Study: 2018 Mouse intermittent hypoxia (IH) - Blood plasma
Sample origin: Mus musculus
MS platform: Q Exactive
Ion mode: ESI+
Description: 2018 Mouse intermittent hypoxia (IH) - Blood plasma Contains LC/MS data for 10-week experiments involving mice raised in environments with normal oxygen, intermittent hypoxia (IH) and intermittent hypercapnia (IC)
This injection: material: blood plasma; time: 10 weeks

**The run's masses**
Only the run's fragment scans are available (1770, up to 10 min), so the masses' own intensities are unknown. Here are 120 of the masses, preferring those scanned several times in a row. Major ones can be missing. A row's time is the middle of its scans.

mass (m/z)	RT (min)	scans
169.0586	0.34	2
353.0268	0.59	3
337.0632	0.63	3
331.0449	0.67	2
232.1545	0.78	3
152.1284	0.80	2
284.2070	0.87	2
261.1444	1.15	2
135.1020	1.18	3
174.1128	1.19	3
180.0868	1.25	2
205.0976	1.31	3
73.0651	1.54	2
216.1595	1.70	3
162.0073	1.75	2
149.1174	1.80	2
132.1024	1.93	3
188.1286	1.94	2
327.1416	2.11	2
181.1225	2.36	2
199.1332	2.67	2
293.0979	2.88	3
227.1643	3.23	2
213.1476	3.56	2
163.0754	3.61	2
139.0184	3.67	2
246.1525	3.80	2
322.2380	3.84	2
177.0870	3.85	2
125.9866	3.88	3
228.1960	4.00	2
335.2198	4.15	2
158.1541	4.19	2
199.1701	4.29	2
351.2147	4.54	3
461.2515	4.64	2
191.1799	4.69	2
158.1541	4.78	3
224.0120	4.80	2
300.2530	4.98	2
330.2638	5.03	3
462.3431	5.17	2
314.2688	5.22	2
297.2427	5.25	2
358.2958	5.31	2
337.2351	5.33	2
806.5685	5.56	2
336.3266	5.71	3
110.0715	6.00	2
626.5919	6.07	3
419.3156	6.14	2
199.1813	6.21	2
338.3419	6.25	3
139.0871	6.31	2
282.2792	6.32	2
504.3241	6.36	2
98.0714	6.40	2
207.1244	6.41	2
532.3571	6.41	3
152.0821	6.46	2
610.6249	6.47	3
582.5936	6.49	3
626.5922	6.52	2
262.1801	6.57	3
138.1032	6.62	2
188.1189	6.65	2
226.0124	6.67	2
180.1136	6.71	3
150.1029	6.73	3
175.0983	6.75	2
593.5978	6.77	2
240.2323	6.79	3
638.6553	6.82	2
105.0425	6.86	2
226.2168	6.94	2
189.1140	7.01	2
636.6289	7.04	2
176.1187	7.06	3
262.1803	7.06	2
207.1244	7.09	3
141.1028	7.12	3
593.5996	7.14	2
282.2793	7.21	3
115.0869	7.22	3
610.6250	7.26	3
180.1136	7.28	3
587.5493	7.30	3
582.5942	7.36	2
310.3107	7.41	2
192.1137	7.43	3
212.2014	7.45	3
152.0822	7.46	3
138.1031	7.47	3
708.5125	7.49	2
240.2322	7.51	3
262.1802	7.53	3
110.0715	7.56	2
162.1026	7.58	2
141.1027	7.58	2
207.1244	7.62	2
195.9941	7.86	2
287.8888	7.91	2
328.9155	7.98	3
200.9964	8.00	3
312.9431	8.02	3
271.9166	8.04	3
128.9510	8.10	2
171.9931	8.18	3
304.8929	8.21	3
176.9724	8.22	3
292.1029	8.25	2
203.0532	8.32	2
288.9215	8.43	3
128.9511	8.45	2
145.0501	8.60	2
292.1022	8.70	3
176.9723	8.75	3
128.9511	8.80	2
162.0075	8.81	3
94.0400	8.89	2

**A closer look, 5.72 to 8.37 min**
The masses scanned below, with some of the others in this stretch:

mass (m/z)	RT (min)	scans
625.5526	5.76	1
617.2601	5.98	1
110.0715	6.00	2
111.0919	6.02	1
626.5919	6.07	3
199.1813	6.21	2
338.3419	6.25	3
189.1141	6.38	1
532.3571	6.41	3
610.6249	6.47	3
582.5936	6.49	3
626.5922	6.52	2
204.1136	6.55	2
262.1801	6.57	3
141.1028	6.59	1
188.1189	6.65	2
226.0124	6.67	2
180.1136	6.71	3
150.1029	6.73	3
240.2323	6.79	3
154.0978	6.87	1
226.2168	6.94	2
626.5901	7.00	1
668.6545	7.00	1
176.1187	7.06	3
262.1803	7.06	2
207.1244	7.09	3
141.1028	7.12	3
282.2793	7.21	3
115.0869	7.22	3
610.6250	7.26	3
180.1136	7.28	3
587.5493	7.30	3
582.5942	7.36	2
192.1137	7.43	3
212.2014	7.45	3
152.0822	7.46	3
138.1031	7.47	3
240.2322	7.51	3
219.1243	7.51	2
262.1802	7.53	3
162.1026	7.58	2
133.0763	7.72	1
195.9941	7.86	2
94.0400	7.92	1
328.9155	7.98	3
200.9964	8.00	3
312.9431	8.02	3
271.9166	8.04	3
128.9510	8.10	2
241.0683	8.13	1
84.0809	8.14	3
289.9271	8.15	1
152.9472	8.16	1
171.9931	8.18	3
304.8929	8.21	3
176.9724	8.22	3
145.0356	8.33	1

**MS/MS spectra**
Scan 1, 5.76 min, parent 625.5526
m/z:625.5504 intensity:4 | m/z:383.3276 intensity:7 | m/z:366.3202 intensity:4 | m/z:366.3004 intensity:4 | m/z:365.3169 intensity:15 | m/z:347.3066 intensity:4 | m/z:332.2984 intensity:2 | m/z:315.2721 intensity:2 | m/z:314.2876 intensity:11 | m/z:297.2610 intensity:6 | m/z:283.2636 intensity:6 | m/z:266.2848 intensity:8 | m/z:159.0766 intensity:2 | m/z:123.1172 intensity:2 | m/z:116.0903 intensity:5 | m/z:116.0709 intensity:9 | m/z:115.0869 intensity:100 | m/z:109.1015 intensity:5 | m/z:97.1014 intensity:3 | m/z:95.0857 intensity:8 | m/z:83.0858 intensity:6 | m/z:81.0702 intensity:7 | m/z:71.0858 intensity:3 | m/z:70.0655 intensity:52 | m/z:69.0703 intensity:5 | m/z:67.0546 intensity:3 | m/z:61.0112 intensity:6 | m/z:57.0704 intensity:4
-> Tentatively CCCCCCCCCCCCCCCCCC(=O)OC(CCCCCC)CCCCCCC(=O)NC(CCCN)C(=O)O or a related isomer (C37H72N2O5, [M+H]+). Class: Carboxylic acids and derivatives.
Peak assignments: 69.0703: C5H9+; 70.0655: C4H8N+; 81.0702: C6H9+; 83.0858: C6H11+; 95.0857: C7H11+; 109.1015: C8H13+; 115.0869: C5H11N2O+; 116.0709: C5H10NO2+; 266.2848: C18H36N+; 283.2636: C18H35O2+; 365.3169: C22H41N2O2+; 383.3276: C22H43N2O3+; 625.5504: precursor

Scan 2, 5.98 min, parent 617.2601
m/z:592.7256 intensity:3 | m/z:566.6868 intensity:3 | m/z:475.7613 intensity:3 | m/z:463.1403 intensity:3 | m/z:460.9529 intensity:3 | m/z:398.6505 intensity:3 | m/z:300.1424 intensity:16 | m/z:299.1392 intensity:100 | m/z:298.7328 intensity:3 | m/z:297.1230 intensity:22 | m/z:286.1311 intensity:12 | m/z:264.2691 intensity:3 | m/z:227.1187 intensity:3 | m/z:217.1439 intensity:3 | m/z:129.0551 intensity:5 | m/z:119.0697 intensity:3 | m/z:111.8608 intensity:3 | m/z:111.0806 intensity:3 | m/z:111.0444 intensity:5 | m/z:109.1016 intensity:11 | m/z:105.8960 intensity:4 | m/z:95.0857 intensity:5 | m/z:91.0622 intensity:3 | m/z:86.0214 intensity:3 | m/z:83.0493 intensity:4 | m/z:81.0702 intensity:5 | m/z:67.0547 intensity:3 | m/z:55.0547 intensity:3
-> Ion formula probably C33H37N4O8+.
Peak assignments: 81.0702: C6H9+; 95.0857: C7H11+; 109.1016: C8H13+; 111.0444: C6H7O2+; 129.0551: C6H9O3+; 286.1311: C16H18N2O3+•; 297.1230: C17H17N2O3+; 299.1392: C17H19N2O3+

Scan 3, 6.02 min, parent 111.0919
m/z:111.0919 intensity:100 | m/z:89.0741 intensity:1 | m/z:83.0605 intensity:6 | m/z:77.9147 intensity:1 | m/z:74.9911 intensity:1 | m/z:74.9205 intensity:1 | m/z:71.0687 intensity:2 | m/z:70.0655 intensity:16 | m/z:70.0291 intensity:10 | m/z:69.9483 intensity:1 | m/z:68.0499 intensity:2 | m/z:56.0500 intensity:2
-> The ion is C6H11N2+. A better scan would help confirm this.
Peak assignments: 56.0500: C3H6N+ (loss of C3H5N); 68.0499: C4H6N+ (loss of C2H5N); 70.0655: C4H8N+ (loss of C2H3N); 83.0605: C4H7N2+ (loss of C2H4); 111.0919: precursor

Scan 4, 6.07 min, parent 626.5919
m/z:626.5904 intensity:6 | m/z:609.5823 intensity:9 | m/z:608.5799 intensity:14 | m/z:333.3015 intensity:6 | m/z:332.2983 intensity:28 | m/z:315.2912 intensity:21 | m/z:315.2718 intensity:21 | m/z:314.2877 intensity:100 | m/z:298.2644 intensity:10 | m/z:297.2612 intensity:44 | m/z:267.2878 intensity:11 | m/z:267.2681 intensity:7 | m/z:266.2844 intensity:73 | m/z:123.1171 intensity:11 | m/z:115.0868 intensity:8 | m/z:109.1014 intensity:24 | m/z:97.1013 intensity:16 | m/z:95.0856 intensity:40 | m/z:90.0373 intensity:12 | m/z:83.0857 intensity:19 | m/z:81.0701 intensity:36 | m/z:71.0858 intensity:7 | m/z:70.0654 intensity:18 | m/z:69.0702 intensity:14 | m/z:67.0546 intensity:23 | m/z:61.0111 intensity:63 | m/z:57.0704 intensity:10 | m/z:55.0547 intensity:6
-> Ion formula probably C39H80NO2S+.
Peak assignments: 55.0547: C4H7+; 57.0704: C4H9+; 61.0111: C2H5S+; 67.0546: C5H7+; 69.0702: C5H9+; 70.0654: C4H8N+; 71.0858: C5H11+; 81.0701: C6H9+; 83.0857: C6H11+; 90.0373: C3H8NS+; 95.0856: C7H11+; 97.1013: C7H13+; 109.1014: C8H13+; 123.1171: C9H15+; 266.2844: C18H36N+; 267.2681: C18H35O+; 297.2612: C19H37S+; 314.2877: C19H40NS+; 315.2718: C19H39OS+; 332.2983: C19H42NOS+; 608.5799: C39H78NOS+ (loss of H2O); 626.5904: precursor
Ranked candidates for C39H79NO2S [M+H]+: CCCCCCCCCCCCCCCCCCCC(=O)NC(CSC)C(O)CCCCCCCCCCCCCCC (in silico), p=12%; other, p=88%

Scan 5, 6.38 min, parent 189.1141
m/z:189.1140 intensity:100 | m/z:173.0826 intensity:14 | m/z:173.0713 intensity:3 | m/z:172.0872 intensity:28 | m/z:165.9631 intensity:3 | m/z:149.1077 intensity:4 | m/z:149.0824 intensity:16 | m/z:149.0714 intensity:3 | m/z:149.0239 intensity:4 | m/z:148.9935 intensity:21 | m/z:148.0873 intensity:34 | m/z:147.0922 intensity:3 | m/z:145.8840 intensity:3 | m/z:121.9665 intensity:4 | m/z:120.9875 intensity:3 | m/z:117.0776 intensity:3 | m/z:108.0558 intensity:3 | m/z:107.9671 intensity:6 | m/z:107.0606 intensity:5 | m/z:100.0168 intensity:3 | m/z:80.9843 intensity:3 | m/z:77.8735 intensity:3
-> Ion formula probably C10H13N4+. A better scan would help confirm this.
Peak assignments: 107.0606: C6H7N2+ (loss of C4H6N2); 108.0558: C5H6N3+ (loss of C5H7N); 147.0922: C9H11N2+ (loss of CH2N2); 148.0873: C8H10N3+ (loss of C2H3N); 149.0824: C7H9N4+ (loss of C3H4); 149.1077: C9H13N2+ (loss of CN2); 172.0872: C10H10N3+ (loss of NH3); 173.0826: C9H9N4+ (loss of CH4); 189.1140: precursor

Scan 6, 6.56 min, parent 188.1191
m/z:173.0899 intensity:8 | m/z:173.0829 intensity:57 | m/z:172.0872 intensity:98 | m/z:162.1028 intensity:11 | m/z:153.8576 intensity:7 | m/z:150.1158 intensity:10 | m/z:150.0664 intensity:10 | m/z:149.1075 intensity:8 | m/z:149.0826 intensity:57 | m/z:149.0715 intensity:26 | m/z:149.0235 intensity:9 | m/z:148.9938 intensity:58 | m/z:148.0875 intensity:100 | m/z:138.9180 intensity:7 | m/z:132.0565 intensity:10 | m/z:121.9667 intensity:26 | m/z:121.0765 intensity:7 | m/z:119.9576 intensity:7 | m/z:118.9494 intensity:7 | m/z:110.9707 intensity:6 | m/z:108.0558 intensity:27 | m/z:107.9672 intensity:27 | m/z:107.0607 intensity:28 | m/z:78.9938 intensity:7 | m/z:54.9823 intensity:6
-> Ion formula probably C11H14N3+. This spectrum alone may not be enough to confirm it.

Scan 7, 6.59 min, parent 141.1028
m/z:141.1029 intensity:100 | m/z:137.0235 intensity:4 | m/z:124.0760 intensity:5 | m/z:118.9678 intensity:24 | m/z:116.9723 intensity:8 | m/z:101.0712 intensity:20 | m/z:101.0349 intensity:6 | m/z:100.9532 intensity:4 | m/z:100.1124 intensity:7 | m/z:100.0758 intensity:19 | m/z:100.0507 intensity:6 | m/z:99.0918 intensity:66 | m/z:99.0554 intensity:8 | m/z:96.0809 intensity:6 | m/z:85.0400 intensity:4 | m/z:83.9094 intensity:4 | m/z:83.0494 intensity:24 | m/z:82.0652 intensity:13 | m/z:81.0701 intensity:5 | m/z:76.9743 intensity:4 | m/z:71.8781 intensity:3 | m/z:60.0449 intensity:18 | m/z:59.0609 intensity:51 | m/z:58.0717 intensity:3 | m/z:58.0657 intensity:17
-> Likely formula C7H12N2O ([M+H]+, ion C7H13N2O+).
Peak assignments: 58.0657: C3H8N+ (loss of C4H5NO); 59.0609: C2H7N2+ (loss of C5H6O); 60.0449: C2H6NO+ (loss of C5H7N); 81.0701: C6H9+ (loss of CH4N2O); 82.0652: C5H8N+ (loss of C2H5NO); 83.0494: C5H7O+ (loss of C2H6N2); 85.0400: C3H5N2O+ (loss of C4H8); 96.0809: C6H10N+ (loss of CH3NO); 99.0554: C4H7N2O+ (loss of C3H6); 99.0918: C5H11N2+ (loss of C2H2O); 100.0758: C5H10NO+ (loss of C2H3N); 101.0712: C4H9N2O+ (loss of C3H4); 124.0760: C7H10NO+ (loss of NH3); 141.1029: precursor

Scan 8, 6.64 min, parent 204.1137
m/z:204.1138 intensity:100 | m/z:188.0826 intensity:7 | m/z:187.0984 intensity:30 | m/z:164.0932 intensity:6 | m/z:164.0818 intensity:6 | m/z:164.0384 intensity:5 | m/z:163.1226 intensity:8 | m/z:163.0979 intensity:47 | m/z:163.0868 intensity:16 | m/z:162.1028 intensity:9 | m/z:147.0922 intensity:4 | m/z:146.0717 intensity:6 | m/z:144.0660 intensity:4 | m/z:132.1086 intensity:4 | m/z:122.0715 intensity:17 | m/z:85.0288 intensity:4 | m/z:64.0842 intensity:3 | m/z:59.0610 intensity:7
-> Ion formula probably C11H14N3O+. This spectrum alone may not be enough to confirm it.

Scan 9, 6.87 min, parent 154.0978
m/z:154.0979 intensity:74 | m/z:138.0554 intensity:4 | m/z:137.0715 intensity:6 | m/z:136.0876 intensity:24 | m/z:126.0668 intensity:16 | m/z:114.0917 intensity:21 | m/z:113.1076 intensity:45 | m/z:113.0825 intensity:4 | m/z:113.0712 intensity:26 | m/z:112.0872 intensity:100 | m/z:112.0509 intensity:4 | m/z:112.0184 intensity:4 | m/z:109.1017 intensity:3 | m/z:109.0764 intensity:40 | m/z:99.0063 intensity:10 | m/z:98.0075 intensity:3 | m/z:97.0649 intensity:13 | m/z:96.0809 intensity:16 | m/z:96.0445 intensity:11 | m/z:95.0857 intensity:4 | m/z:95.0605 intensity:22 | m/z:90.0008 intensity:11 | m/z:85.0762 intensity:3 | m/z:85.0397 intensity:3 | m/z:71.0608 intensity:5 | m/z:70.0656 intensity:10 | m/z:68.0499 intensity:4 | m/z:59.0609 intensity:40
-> Likely formula C7H11N3O ([M+H]+, ion C7H12N3O+).
Peak assignments: 59.0609: C2H7N2+ (loss of C5H5NO); 70.0656: C4H8N+ (loss of C3H4N2O); 71.0608: C3H7N2+ (loss of C4H5NO); 95.0605: C5H7N2+ (loss of C2H5NO); 96.0445: C5H6NO+ (loss of C2H6N2); 96.0809: C6H10N+ (loss of CH2N2O); 97.0649: C6H9O+ (loss of CH3N3); 109.0764: C6H9N2+ (loss of CH3NO); 112.0509: C4H6N3O+ (loss of C3H6); 112.0872: C5H10N3+ (loss of C2H2O); 113.0712: C5H9N2O+ (loss of C2H3N); 114.0917: C6H12NO+ (loss of CN2); 126.0668: C5H8N3O+ (loss of C2H4); 136.0876: C7H10N3+ (loss of H2O); 137.0715: C7H9N2O+ (loss of NH3); 154.0979: precursor
Ranked candidates for C7H11N3O [M+H]+: N-Acetylhistamine, CC(=O)NCCc1c[nH]cn1, p=17%; other, p=83%

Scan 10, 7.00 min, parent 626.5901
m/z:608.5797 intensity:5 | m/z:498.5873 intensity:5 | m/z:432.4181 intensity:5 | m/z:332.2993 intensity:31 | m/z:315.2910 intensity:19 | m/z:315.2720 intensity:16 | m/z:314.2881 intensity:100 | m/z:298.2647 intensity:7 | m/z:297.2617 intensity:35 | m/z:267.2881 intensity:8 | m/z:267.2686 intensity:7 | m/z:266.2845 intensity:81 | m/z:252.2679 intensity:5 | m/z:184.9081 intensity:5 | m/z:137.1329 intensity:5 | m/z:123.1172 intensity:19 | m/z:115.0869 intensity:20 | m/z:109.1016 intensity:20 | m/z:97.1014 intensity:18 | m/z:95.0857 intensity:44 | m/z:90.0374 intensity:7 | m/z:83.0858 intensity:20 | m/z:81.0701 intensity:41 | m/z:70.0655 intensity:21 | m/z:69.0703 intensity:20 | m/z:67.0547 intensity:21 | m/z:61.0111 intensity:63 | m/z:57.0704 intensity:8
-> Ion formula probably C39H80NO2S+.
Peak assignments: 57.0704: C4H9+; 61.0111: C2H5S+; 67.0547: C5H7+; 69.0703: C5H9+; 70.0655: C4H8N+; 81.0701: C6H9+; 83.0858: C6H11+; 90.0374: C3H8NS+; 95.0857: C7H11+; 97.1014: C7H13+; 109.1016: C8H13+; 123.1172: C9H15+; 137.1329: C10H17+; 252.2679: C17H34N+; 266.2845: C18H36N+; 267.2686: C18H35O+; 297.2617: C19H37S+; 314.2881: C19H40NS+; 315.2720: C19H39OS+; 332.2993: C19H42NOS+; 608.5797: C39H78NOS+ (loss of H2O)
Ranked candidates for C39H79NO2S [M+H]+: CCCCCCCCCCCCCCCCCCCC(=O)NC(CSC)C(O)CCCCCCCCCCCCCCC (in silico), p=12%; other, p=88%

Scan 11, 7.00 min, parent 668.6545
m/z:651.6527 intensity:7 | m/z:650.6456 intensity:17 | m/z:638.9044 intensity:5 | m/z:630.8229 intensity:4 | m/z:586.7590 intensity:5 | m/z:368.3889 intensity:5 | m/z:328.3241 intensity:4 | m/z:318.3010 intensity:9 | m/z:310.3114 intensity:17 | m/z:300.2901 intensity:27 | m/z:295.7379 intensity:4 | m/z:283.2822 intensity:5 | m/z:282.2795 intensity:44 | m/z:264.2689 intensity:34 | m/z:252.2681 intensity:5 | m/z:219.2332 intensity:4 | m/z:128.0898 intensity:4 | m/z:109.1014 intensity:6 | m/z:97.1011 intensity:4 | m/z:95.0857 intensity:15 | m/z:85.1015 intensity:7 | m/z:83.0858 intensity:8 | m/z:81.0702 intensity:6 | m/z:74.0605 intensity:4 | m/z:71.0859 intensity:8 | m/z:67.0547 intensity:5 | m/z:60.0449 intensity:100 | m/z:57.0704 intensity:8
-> Probably Cer 42:0;O3, C42H85NO4, as [M+H]+.
Peak assignments: 57.0704: C4H9+; 60.0449: C2H6NO+; 67.0547: C5H7+; 71.0859: C5H11+; 74.0605: C3H8NO+; 81.0702: C6H9+; 83.0858: C6H11+; 85.1015: C6H13+; 95.0857: C7H11+; 109.1014: C8H13+; 252.2681: C17H34N+; 264.2689: C18H34N+; 282.2795: C18H36NO+; 300.2901: C18H38NO2+; 310.3114: C20H40NO+; 318.3010: C18H40NO3+; 368.3889: C24H50NO+; 650.6456: C42H84NO3+ (loss of H2O)

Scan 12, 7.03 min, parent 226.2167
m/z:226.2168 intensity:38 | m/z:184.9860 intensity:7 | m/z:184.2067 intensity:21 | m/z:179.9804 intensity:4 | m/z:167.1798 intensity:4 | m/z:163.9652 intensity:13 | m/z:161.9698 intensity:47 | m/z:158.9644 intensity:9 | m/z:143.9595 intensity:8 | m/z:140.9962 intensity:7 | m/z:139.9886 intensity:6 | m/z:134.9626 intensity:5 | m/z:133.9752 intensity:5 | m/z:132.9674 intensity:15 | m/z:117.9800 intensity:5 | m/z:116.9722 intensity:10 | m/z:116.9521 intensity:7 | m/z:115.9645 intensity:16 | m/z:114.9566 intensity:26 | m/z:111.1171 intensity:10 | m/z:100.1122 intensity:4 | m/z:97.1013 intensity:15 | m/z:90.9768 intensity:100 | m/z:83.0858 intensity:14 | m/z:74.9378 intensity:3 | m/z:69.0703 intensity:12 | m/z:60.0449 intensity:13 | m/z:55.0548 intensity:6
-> Reads as inorganic or metal-containing ion. A better scan would help confirm this.

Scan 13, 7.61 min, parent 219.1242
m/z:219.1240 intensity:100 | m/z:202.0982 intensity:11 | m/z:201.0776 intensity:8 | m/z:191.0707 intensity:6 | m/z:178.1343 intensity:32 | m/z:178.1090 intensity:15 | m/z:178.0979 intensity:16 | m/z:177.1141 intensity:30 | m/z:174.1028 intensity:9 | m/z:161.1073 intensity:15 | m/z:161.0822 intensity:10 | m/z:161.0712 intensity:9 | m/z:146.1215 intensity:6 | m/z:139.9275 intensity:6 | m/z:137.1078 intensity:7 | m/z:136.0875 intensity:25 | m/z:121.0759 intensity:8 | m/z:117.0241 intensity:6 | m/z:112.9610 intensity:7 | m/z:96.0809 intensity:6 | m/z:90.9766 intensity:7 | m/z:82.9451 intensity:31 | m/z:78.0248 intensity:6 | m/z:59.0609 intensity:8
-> The ion is C11H15N4O+. A better scan would help confirm this.
Peak assignments: 59.0609: C2H7N2+; 96.0809: C6H10N+; 121.0759: C7H9N2+ (loss of C4H6N2O); 136.0875: C7H10N3+ (loss of C4H5NO); 137.1078: C8H13N2+ (loss of C3H2N2O); 161.0712: C9H9N2O+ (loss of C2H6N2); 161.0822: C8H9N4+ (loss of C3H6O); 161.1073: C10H13N2+ (loss of CH2N2O); 174.1028: C10H12N3+ (loss of CH3NO); 178.0979: C9H12N3O+ (loss of C2H3N); 202.0982: C11H12N3O+ (loss of NH3); 219.1240: precursor

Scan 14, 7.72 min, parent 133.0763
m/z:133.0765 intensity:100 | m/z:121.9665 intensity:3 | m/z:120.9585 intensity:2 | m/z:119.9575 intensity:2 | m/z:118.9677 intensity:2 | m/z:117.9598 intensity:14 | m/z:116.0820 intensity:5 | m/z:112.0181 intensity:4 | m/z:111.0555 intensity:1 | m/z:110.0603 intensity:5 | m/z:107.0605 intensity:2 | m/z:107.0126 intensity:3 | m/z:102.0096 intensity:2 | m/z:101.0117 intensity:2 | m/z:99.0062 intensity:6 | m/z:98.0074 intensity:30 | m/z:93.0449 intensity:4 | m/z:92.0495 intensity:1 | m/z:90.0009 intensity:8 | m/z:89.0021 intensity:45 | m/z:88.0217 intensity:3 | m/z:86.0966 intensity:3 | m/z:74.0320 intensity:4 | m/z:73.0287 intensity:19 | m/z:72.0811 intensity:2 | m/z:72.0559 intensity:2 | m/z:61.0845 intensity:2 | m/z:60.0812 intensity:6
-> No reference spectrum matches. Formula: undetermined. By mass alone: 93.0449 C5H5N2+.

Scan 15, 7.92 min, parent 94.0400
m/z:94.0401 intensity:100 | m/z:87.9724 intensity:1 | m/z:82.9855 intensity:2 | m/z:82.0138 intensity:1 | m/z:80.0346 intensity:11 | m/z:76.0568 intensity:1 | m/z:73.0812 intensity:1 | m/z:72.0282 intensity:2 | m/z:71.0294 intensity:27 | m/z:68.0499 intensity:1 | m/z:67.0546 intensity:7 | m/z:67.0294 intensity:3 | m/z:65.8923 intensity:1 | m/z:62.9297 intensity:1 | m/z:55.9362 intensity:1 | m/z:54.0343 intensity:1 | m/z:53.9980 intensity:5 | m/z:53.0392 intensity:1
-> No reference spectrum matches. Formula: undetermined. Mass differences fit HCN to 67.0294. By mass alone: 67.0294 C3H3N2+.

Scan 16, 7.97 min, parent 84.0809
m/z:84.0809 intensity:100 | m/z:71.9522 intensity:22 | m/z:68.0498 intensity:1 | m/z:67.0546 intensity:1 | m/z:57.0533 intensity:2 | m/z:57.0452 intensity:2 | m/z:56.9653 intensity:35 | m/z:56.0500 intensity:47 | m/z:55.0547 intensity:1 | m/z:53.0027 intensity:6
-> The ion is C5H10N+.

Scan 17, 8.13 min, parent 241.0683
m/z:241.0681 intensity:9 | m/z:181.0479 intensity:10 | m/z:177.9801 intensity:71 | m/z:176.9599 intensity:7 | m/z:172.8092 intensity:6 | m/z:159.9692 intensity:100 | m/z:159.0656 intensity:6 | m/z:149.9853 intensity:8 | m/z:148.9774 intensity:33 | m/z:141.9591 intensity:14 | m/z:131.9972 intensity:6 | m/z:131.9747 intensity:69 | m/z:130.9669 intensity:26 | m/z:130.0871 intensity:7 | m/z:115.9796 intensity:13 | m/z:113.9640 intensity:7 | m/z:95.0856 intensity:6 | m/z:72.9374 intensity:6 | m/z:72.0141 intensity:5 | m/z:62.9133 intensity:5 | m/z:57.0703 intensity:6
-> The ion is C9H14NaO6+. Much of the strong signal is not assigned to this ion.

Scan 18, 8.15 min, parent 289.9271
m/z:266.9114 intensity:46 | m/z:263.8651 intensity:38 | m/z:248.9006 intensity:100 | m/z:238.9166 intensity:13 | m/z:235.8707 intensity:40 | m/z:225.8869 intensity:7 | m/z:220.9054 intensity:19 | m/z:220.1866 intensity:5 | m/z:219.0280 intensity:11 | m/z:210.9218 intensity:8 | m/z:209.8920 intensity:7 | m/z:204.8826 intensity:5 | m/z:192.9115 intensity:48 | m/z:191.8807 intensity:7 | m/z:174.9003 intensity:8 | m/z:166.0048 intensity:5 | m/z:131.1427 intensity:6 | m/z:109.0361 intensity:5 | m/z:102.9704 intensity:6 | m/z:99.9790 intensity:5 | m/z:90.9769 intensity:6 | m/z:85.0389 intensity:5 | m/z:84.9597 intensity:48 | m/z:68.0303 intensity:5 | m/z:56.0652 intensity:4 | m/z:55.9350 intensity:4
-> Reads as inorganic or metal-containing ion.

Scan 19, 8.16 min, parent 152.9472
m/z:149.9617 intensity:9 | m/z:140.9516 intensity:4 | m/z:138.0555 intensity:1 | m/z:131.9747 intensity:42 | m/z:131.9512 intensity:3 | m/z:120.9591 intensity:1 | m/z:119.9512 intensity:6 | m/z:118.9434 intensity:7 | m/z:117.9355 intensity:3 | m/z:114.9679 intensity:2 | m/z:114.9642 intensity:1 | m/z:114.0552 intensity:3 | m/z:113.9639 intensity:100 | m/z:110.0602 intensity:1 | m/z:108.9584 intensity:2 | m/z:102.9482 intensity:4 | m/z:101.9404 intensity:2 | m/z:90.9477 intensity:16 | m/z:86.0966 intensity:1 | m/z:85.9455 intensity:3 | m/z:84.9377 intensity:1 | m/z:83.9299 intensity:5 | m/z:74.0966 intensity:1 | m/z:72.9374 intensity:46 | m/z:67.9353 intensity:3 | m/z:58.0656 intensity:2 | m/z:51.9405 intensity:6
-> Reads as inorganic or metal-containing ion.

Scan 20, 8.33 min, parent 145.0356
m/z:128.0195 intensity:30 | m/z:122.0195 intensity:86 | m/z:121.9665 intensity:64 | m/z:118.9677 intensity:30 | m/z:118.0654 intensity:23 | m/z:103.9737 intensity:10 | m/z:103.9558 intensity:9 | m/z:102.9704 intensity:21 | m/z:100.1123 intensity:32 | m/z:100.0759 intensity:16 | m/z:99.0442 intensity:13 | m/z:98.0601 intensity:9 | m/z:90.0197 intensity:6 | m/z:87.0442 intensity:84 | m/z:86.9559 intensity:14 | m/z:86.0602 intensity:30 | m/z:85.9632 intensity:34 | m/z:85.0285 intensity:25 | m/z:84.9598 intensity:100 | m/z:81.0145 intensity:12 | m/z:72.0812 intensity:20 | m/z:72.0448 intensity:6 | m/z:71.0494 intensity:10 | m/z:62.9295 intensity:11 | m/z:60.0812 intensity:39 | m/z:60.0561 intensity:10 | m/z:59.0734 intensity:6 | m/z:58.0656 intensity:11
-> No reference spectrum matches. Formula: undetermined. By mass alone: 99.0442 C5H7O2+, 87.0442 C4H7O2+, 85.0285 C4H5O2+, 72.0448 C3H6NO+, 71.0494 C4H7O+. Commonly read as 85.0285 (the acylcarnitine marker), though other structures fit.

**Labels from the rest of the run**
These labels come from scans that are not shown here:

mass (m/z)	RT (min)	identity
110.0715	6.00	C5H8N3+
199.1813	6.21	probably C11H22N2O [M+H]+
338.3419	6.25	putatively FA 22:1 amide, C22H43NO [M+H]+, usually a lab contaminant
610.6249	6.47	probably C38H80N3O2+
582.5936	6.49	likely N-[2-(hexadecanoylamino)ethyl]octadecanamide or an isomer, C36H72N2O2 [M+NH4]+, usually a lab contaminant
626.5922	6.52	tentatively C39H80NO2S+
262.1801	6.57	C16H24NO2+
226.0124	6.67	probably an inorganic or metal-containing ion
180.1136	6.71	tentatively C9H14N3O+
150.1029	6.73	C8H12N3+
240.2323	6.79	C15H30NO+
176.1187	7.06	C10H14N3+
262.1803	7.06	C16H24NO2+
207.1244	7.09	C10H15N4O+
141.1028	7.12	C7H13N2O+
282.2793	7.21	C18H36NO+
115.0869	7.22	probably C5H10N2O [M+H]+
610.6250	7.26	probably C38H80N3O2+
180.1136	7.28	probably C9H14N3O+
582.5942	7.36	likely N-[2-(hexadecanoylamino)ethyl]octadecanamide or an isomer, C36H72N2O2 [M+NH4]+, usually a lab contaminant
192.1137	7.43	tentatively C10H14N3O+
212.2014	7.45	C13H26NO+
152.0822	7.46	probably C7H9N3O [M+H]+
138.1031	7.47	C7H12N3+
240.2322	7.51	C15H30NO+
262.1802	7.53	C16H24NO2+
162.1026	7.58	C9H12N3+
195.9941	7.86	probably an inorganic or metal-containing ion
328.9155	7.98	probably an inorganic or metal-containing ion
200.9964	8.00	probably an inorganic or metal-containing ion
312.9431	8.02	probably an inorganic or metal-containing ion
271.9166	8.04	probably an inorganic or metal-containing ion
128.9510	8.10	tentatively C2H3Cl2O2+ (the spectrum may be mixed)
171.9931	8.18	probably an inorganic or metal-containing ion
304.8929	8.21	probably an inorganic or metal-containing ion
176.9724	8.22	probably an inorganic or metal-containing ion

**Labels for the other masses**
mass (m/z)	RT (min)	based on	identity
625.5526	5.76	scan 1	tentatively CCCCCCCCCCCCCCCCCC(=O)OC(CCCCCC)CCCCCCC(=O)NC(CCCN)C(=O)O or an isomer, C37H72N2O5 [M+H]+
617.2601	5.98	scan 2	tentatively C33H37N4O8+
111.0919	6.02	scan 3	probably C6H11N2+
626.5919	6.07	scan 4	tentatively C39H80NO2S+
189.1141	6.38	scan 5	tentatively C10H13N4+
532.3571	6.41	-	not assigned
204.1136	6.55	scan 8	tentatively C11H14N3O+
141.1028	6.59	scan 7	probably C7H12N2O [M+H]+
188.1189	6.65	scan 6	tentatively C11H14N3+
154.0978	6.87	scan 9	probably C7H11N3O [M+H]+
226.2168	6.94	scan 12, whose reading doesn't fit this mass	not assigned
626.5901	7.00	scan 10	tentatively C39H80NO2S+
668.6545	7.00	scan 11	likely Cer 42:0;O3, C42H85NO4 [M+H]+
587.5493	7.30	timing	probably [M+Na]+ of the molecule that gives 582.5942 (likely N-[2-(hexadecanoylamino)ethyl]octadecanamide or an isomer), usually a lab contaminant
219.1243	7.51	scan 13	probably C11H15N4O+
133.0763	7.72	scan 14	not assigned
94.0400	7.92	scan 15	not assigned
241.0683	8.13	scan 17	probably C9H14NaO6+ (the spectrum may be mixed)
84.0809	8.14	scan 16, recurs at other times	probably C5H10N+ (perhaps background, or a peak's tail)
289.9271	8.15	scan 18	probably an inorganic or metal-containing ion
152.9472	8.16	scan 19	probably an inorganic or metal-containing ion
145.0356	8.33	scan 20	not assigned

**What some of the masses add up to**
- At 7.36 min, 2 masses probably come from one molecule, likely N-[2-(hexadecanoylamino)ethyl]octadecanamide or an isomer (C36H72N2O2), usually a lab contaminant: 582.5942 [M+NH4]+ and 587.5493 [M+Na]+.